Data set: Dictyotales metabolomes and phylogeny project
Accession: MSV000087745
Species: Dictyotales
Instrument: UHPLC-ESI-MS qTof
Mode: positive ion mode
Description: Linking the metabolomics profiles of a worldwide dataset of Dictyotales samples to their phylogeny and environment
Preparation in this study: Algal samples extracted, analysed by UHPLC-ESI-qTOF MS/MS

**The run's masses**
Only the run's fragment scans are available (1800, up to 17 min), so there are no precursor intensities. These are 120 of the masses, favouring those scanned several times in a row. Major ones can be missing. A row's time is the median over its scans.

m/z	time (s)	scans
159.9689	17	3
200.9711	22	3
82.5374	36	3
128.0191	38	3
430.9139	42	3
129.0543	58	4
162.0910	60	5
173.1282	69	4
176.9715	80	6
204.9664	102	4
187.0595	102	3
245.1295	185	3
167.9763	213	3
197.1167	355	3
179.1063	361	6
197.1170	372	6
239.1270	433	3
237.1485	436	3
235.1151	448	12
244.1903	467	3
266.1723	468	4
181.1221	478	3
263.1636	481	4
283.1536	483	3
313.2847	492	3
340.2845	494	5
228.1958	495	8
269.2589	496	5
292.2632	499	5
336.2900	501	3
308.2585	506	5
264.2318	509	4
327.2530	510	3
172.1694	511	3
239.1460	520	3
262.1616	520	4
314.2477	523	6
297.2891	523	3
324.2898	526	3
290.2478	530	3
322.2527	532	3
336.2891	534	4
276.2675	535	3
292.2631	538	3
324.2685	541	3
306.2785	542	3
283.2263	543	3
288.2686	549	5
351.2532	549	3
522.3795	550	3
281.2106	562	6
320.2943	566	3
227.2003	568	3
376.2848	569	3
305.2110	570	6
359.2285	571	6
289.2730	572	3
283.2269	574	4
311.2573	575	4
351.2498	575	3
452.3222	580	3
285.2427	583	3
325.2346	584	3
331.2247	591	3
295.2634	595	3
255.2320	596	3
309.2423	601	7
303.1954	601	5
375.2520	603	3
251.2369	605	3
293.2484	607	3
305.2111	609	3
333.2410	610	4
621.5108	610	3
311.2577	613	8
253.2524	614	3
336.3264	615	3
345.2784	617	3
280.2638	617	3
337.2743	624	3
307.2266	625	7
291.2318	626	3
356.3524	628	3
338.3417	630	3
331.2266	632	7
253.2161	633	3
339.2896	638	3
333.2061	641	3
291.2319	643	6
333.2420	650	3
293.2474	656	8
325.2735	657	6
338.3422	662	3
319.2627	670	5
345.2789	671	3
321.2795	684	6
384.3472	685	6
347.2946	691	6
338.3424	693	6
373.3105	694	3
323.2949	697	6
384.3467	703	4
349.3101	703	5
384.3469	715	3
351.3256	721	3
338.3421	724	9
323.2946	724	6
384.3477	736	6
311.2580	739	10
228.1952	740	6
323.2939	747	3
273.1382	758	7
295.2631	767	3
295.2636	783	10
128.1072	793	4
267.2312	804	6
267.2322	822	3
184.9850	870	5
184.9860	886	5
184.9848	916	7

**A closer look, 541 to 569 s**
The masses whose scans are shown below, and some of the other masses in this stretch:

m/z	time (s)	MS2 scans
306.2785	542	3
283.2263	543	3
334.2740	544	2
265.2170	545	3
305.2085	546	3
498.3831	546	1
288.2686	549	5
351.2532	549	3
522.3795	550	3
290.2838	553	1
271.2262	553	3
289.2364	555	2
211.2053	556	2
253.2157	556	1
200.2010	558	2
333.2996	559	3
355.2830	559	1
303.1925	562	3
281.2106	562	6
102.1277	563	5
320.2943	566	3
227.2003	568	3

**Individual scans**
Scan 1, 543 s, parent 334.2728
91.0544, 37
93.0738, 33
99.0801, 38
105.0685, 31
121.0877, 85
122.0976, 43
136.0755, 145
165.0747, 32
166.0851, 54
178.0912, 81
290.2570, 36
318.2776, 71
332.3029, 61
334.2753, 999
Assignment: The ion is C21H36NO2+.

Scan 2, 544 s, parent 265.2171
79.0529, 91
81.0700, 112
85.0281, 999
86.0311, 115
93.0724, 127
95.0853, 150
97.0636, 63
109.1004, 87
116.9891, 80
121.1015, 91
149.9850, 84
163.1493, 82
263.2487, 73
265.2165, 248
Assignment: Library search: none. Ranked ion formulas (unconfirmed): C17H29O2+, score 0.20. Fragments with one fitting formula: 121.1015 C9H13+, 109.1004 C8H13+, 95.0853 C7H11+, 85.0281 C4H5O2+, 81.0700 C6H9+.

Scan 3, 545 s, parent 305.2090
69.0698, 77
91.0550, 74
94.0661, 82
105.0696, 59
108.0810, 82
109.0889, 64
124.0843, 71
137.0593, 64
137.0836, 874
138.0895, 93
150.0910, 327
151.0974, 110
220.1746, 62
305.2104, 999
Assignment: The ion is C17H30NaO3+. Another ion of the same compound would help confirm this. Some main peaks are unassigned, so the spectrum may be mixed.

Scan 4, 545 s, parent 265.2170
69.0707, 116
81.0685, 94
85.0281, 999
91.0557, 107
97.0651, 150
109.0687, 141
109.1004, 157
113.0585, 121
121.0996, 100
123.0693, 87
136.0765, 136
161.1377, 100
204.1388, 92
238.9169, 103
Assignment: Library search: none. Ranked ion formulas (unconfirmed): C17H29O2+, score 0.19. Fragments with one fitting formula: 109.1004 C8H13+, 97.0651 C6H9O+, 85.0281 C4H5O2+, 69.0707 C5H9+.

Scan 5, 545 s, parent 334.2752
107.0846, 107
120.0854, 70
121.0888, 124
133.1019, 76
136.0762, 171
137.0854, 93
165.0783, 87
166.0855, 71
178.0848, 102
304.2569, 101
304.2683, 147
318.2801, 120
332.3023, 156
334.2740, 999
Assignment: The ion is C21H36NO2+. This scan alone may not settle the call.

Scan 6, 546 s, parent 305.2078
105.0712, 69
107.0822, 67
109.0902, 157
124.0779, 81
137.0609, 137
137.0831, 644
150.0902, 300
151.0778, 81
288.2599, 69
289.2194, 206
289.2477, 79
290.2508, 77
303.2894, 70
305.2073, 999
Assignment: The ion is C17H30NaO3+. Another ion of the same compound would help confirm this.

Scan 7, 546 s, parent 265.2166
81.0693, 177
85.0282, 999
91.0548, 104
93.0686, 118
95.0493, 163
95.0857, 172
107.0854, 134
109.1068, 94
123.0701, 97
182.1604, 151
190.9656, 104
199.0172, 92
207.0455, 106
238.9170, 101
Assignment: Ion formula probably C17H29O2+. Estimated probability 0.57.
Annotated peaks:
  107.0854 C8H11+ (loss of C9H18O2)
  95.0857 C7H11+ (loss of C10H18O2)
  95.0493 C6H7O+ (loss of C11H22O)
  91.0548 C7H7+ (loss of C10H22O2)
  85.0282 C4H5O2+ (loss of C13H24)
  81.0693 C6H9+ (loss of C11H20O2)

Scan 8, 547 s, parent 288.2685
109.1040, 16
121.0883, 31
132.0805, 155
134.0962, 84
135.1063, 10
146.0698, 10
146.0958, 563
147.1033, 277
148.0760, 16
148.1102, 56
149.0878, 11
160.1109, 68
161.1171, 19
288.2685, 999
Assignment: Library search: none. No formula scored well. Fragments with one fitting formula: 146.0958 C10H12N+, 134.0962 C9H12N+, 132.0805 C9H10N+.

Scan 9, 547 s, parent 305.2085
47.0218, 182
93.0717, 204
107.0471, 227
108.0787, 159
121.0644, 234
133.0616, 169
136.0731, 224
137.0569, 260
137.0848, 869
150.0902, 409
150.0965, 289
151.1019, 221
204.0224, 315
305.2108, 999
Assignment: The ion is C17H30NaO3+. Another ion of the same compound would help confirm this. Some main peaks are unassigned, so the spectrum may be mixed.

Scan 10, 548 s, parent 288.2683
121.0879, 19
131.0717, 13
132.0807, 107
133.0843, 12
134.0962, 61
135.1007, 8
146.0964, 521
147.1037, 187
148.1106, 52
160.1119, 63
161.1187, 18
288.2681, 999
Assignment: Ion formula probably C20H34N+. Estimated probability 0.69.
Annotated peaks:
  288.2681 C20H34N+ precursor
  160.1119 C11H14N+ (loss of C9H20)
  147.1037 C10H13N+•
  146.0964 C10H12N+ (loss of C10H22)
  134.0962 C9H12N+ (loss of C11H22)
  132.0807 C9H10N+ (loss of C11H24)

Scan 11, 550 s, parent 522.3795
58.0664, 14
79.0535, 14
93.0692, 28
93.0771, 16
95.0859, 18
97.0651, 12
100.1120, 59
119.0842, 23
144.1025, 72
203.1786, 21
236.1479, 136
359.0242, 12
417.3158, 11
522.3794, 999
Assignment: LDGTS 20:4, C30H51NO6, [M+H]+; lyso-DGTS or lyso-DGTA betaine lipid by its class-specific fragments.
Annotated peaks:
  522.3794 C30H52NO6+ precursor
  236.1479 C10H22NO5+
  203.1786 C15H23+
  144.1025 C7H14NO2+
  100.1120 C6H14N+
  97.0651 C6H9O+
  95.0859 C7H11+
  93.0692 C7H9+
  79.0535 C6H7+

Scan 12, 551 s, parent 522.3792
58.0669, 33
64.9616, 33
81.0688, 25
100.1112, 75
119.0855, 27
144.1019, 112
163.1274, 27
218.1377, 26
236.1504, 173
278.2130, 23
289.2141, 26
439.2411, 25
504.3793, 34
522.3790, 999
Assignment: Level 3: LDGTS 20:4 | C30H51NO6 | [M+H]+.
Annotated peaks:
  522.3790 C30H52NO6+ precursor
  278.2130 C17H28NO2+
  236.1504 C10H22NO5+
  218.1377 C10H20NO4+
  144.1019 C7H14NO2+
  119.0855 C9H11+
  100.1112 C6H14N+

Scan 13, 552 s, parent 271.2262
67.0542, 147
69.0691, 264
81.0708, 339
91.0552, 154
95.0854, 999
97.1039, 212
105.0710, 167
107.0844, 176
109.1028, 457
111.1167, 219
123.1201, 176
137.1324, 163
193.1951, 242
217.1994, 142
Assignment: The ion is C16H31O3+. Another ion of the same compound would help confirm this. Estimated probability 0.98.
Annotated peaks:
  193.1951 C14H25+ (loss of C2H6O3)
  137.1324 C10H17+ (loss of C6H14O3)
  111.1167 C8H15+ (loss of C8H16O3)
  95.0854 C7H11+ (loss of C9H20O3)
  91.0552 C7H7+
  81.0708 C6H9+ (loss of C10H22O3)
  69.0691 C5H9+
  67.0542 C5H7+

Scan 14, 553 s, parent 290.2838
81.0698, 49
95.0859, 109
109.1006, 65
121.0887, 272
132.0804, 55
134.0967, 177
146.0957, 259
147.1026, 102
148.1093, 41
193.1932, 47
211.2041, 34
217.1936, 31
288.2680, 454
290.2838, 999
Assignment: The ion is C20H36N+.

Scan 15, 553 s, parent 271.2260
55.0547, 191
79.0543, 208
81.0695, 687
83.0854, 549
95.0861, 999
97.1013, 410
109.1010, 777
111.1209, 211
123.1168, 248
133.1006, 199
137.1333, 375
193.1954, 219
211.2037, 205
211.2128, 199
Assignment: Ion C16H31O3+, likely [M+H]+ of C16H30O3; structure open. Estimated probability 0.77.
Annotated peaks:
  193.1954 C14H25+ (loss of C2H6O3)
  137.1333 C10H17+ (loss of C6H14O3)
  133.1006 C10H13+
  123.1168 C9H15+ (loss of C7H16O3)
  109.1010 C8H13+ (loss of C8H18O3)
  97.1013 C7H13+ (loss of C9H18O3)
  95.0861 C7H11+ (loss of C9H20O3)
  83.0854 C6H11+ (loss of C10H20O3)
  81.0695 C6H9+ (loss of C10H22O3)
  79.0543 C6H7+
  55.0547 C4H7+

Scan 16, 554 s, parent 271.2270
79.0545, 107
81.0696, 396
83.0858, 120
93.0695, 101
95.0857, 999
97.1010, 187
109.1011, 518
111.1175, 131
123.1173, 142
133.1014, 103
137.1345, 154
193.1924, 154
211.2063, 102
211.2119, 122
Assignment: Ion C16H31O3+, likely [M+H]+ of C16H30O3; structure open. Estimated probability 0.77.
Annotated peaks:
  211.2063 C14H27O+ (loss of C2H4O2)
  133.1014 C10H13+
  123.1173 C9H15+ (loss of C7H16O3)
  111.1175 C8H15+ (loss of C8H16O3)
  109.1011 C8H13+ (loss of C8H18O3)
  97.1010 C7H13+ (loss of C9H18O3)
  95.0857 C7H11+ (loss of C9H20O3)
  93.0695 C7H9+
  83.0858 C6H11+ (loss of C10H20O3)
  81.0696 C6H9+ (loss of C10H22O3)
  79.0545 C6H7+

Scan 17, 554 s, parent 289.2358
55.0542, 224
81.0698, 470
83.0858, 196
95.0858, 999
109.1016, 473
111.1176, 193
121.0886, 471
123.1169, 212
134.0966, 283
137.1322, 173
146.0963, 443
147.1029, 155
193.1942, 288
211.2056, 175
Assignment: Ion C16H33O4+, likely [M+H]+ of C16H32O4; structure open. Estimated probability 0.91.
Annotated peaks:
  211.2056 C14H27O+ (loss of C2H6O3)
  193.1942 C14H25+
  137.1322 C10H17+
  123.1169 C9H15+
  111.1176 C8H15+ (loss of C8H18O4)
  109.1016 C8H13+
  95.0858 C7H11+
  83.0858 C6H11+
  81.0698 C6H9+
  55.0542 C4H7+

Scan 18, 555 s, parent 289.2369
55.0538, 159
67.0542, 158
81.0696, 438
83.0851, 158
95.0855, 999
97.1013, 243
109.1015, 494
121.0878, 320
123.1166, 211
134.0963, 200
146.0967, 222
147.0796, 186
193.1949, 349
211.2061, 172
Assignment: Ion C16H33O4+, likely [M+H]+ of C16H32O4; structure open. Estimated probability 0.94.
Annotated peaks:
  211.2061 C14H27O+ (loss of C2H6O3)
  193.1949 C14H25+
  123.1166 C9H15+
  109.1015 C8H13+
  97.1013 C7H13+ (loss of C9H20O4)
  95.0855 C7H11+
  83.0851 C6H11+
  81.0696 C6H9+
  67.0542 C5H7+
  55.0538 C4H7+

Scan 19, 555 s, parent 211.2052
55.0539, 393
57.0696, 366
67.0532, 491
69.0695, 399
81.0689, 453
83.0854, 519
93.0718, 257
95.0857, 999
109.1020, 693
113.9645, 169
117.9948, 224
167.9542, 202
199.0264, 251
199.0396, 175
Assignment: The ion is C14H27O+. Estimated probability 0.95.
Annotated peaks:
  109.1020 C8H13+ (loss of C6H14O)
  95.0857 C7H11+ (loss of C7H16O)
  83.0854 C6H11+ (loss of C8H16O)
  81.0689 C6H9+ (loss of C8H18O)
  69.0695 C5H9+ (loss of C9H18O)
  57.0696 C4H9+ (loss of C10H18O)
  55.0539 C4H7+ (loss of C10H20O)

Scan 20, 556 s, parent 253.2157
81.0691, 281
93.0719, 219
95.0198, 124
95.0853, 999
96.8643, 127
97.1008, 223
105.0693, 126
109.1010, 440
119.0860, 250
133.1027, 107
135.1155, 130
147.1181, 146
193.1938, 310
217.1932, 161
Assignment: Elutes with scan 15, and the two masses fit one molecule, C16H30O3, as [M+H]+ there and [M+H-H2O]+ here. So this ion is probably C16H29O2+.
Annotated peaks:
  119.0860 C9H11+
  109.1010 C8H13+ (loss of C8H16O2)
  105.0693 C8H9+
  97.1008 C7H13+ (loss of C9H16O2)
  95.0853 C7H11+ (loss of C9H18O2)
  81.0691 C6H9+ (loss of C10H20O2)

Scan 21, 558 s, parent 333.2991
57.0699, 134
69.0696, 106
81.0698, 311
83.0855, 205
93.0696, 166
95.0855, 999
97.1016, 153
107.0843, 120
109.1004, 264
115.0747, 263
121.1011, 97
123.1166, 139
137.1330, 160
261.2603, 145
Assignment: Ion C19H41O4+, likely [M+H]+ of C19H40O4; structure open. Estimated probability 0.83.
Annotated peaks:
  137.1330 C10H17+
  123.1166 C9H15+
  121.1011 C9H13+
  115.0747 C6H11O2+
  109.1004 C8H13+
  97.1016 C7H13+
  95.0855 C7H11+
  93.0696 C7H9+
  83.0855 C6H11+
  81.0698 C6H9+
  69.0696 C5H9+
  57.0699 C4H9+

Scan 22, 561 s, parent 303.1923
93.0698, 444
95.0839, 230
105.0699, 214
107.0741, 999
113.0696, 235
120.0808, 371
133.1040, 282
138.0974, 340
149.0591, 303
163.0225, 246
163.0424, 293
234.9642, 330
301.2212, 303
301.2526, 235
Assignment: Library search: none. No formula scored well. Fragments with one fitting formula: 105.0699 C8H9+, 93.0698 C7H9+.

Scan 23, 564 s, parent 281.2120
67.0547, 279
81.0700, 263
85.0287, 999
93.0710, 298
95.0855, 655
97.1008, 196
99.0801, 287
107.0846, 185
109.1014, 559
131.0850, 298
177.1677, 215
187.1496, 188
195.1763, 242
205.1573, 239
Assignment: Ion formula probably C17H29O3+. Estimated probability 0.54.
Possible structures for C17H28O3 [M+H]+ (probability):
  0.13 CC(=O)OCC=C(C)CCC=C(C)CCC1OC1(C)C
  0.05 juvenile hormone II, CCC1(C)OC1CCC(C)=CCCC(C)=CC(=O)OC
  0.82 not listed
Annotated peaks:
  131.0850 C10H11+
  109.1014 C8H13+ (loss of C9H16O3)
  107.0846 C8H11+ (loss of C9H18O3)
  99.0801 C6H11O+ (loss of C11H18O2)
  97.1008 C7H13+ (loss of C10H16O3)
  95.0855 C7H11+ (loss of C10H18O3)
  85.0287 C4H5O2+ (loss of C13H24O)
  81.0700 C6H9+
  67.0547 C5H7+

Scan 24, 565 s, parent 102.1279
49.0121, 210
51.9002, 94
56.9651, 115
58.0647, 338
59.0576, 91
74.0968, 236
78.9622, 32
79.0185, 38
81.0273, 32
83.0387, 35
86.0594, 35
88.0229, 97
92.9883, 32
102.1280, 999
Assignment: [M+H]+ of C6H15N; best candidate, uncertain: Triethylamine, CCN(CC)CC.

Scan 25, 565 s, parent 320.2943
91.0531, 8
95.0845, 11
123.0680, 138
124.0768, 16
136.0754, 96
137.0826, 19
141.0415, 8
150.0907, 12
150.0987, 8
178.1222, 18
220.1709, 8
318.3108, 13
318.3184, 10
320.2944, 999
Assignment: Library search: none. Ranked ion formulas (unconfirmed): C21H38NO+, score 0.68. The first would be C21H37NO as [M+H]+. Under C21H38NO+: assigned ions: 178.1222 C11H16NO+, 150.0907 C9H12NO+, 136.0754 C8H10NO+.

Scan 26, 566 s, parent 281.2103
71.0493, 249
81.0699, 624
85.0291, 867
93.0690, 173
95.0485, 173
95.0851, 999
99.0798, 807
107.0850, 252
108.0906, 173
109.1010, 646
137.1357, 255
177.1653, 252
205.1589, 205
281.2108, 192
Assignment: The ion is C17H29O3+. Estimated probability 0.94.
Annotated peaks:
  281.2108 C17H29O3+ precursor
  205.1589 C14H21O+ (loss of C3H8O2)
  109.1010 C8H13+ (loss of C9H16O3)
  107.0850 C8H11+ (loss of C9H18O3)
  99.0798 C6H11O+ (loss of C11H18O2)
  95.0851 C7H11+ (loss of C10H18O3)
  95.0485 C6H7O+ (loss of C11H22O2)
  93.0690 C7H9+ (loss of C10H20O3)
  85.0291 C4H5O2+ (loss of C13H24O)
  81.0699 C6H9+
  71.0493 C4H7O+

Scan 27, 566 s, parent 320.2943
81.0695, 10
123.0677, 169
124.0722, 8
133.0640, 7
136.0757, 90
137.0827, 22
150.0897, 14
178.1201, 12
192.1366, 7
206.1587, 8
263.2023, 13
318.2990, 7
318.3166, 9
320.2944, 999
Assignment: Ion C21H38NO+, likely [M+H]+ of C21H37NO; structure open. Estimated probability 0.93.
Annotated peaks:
  320.2944 C21H38NO+ precursor
  137.0827 C8H11NO+•
  136.0757 C8H10NO+ (loss of C13H28)
  133.0640 C9H9O+
  123.0677 C7H9NO+•
  81.0695 C6H9+

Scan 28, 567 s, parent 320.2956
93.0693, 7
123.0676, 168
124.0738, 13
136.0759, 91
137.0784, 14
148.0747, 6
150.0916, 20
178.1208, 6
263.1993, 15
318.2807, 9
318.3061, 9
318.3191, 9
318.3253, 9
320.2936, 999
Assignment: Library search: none. Ranked ion formulas (unconfirmed): C21H38NO+, score 0.50. Fragments with one fitting formula: 150.0916 C9H12NO+, 136.0759 C8H10NO+.

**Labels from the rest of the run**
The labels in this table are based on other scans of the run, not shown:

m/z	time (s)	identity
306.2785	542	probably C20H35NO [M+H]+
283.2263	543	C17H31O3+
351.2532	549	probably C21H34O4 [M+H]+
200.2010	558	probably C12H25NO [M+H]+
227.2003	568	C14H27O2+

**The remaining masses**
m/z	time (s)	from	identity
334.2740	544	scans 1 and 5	probably C21H36NO2+
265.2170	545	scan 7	tentatively C17H29O2+
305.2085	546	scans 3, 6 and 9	probably C17H30NaO3+ (the spectrum may be mixed)
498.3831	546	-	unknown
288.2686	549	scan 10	tentatively C20H34N+
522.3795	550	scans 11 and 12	LDGTS 20:4, C30H51NO6 [M+H]+
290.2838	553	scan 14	probably C20H36N+
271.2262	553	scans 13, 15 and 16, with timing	probably [M+H-H2O]+ of the molecule that gives 289.2364 (C16H32O4)
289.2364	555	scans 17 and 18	probably C16H32O4 [M+H]+
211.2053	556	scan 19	C14H27O+
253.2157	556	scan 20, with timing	probably [M+H-2H2O]+ of the molecule that gives 289.2364 (C16H32O4)
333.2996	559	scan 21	probably C19H40O4 [M+H]+
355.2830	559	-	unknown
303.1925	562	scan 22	unknown
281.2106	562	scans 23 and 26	tentatively C17H29O3+
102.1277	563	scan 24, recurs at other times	tentatively Triethylamine, C6H15N [M+H]+, usually a lab contaminant (perhaps background, or a peak's tail)
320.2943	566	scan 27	probably C21H37NO [M+H]+

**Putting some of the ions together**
- At 555 s, 3 masses probably come from one molecule, C16H32O4: 289.2364 [M+H]+, 271.2262 [M+H-H2O]+ and 253.2157 [M+H-2H2O]+.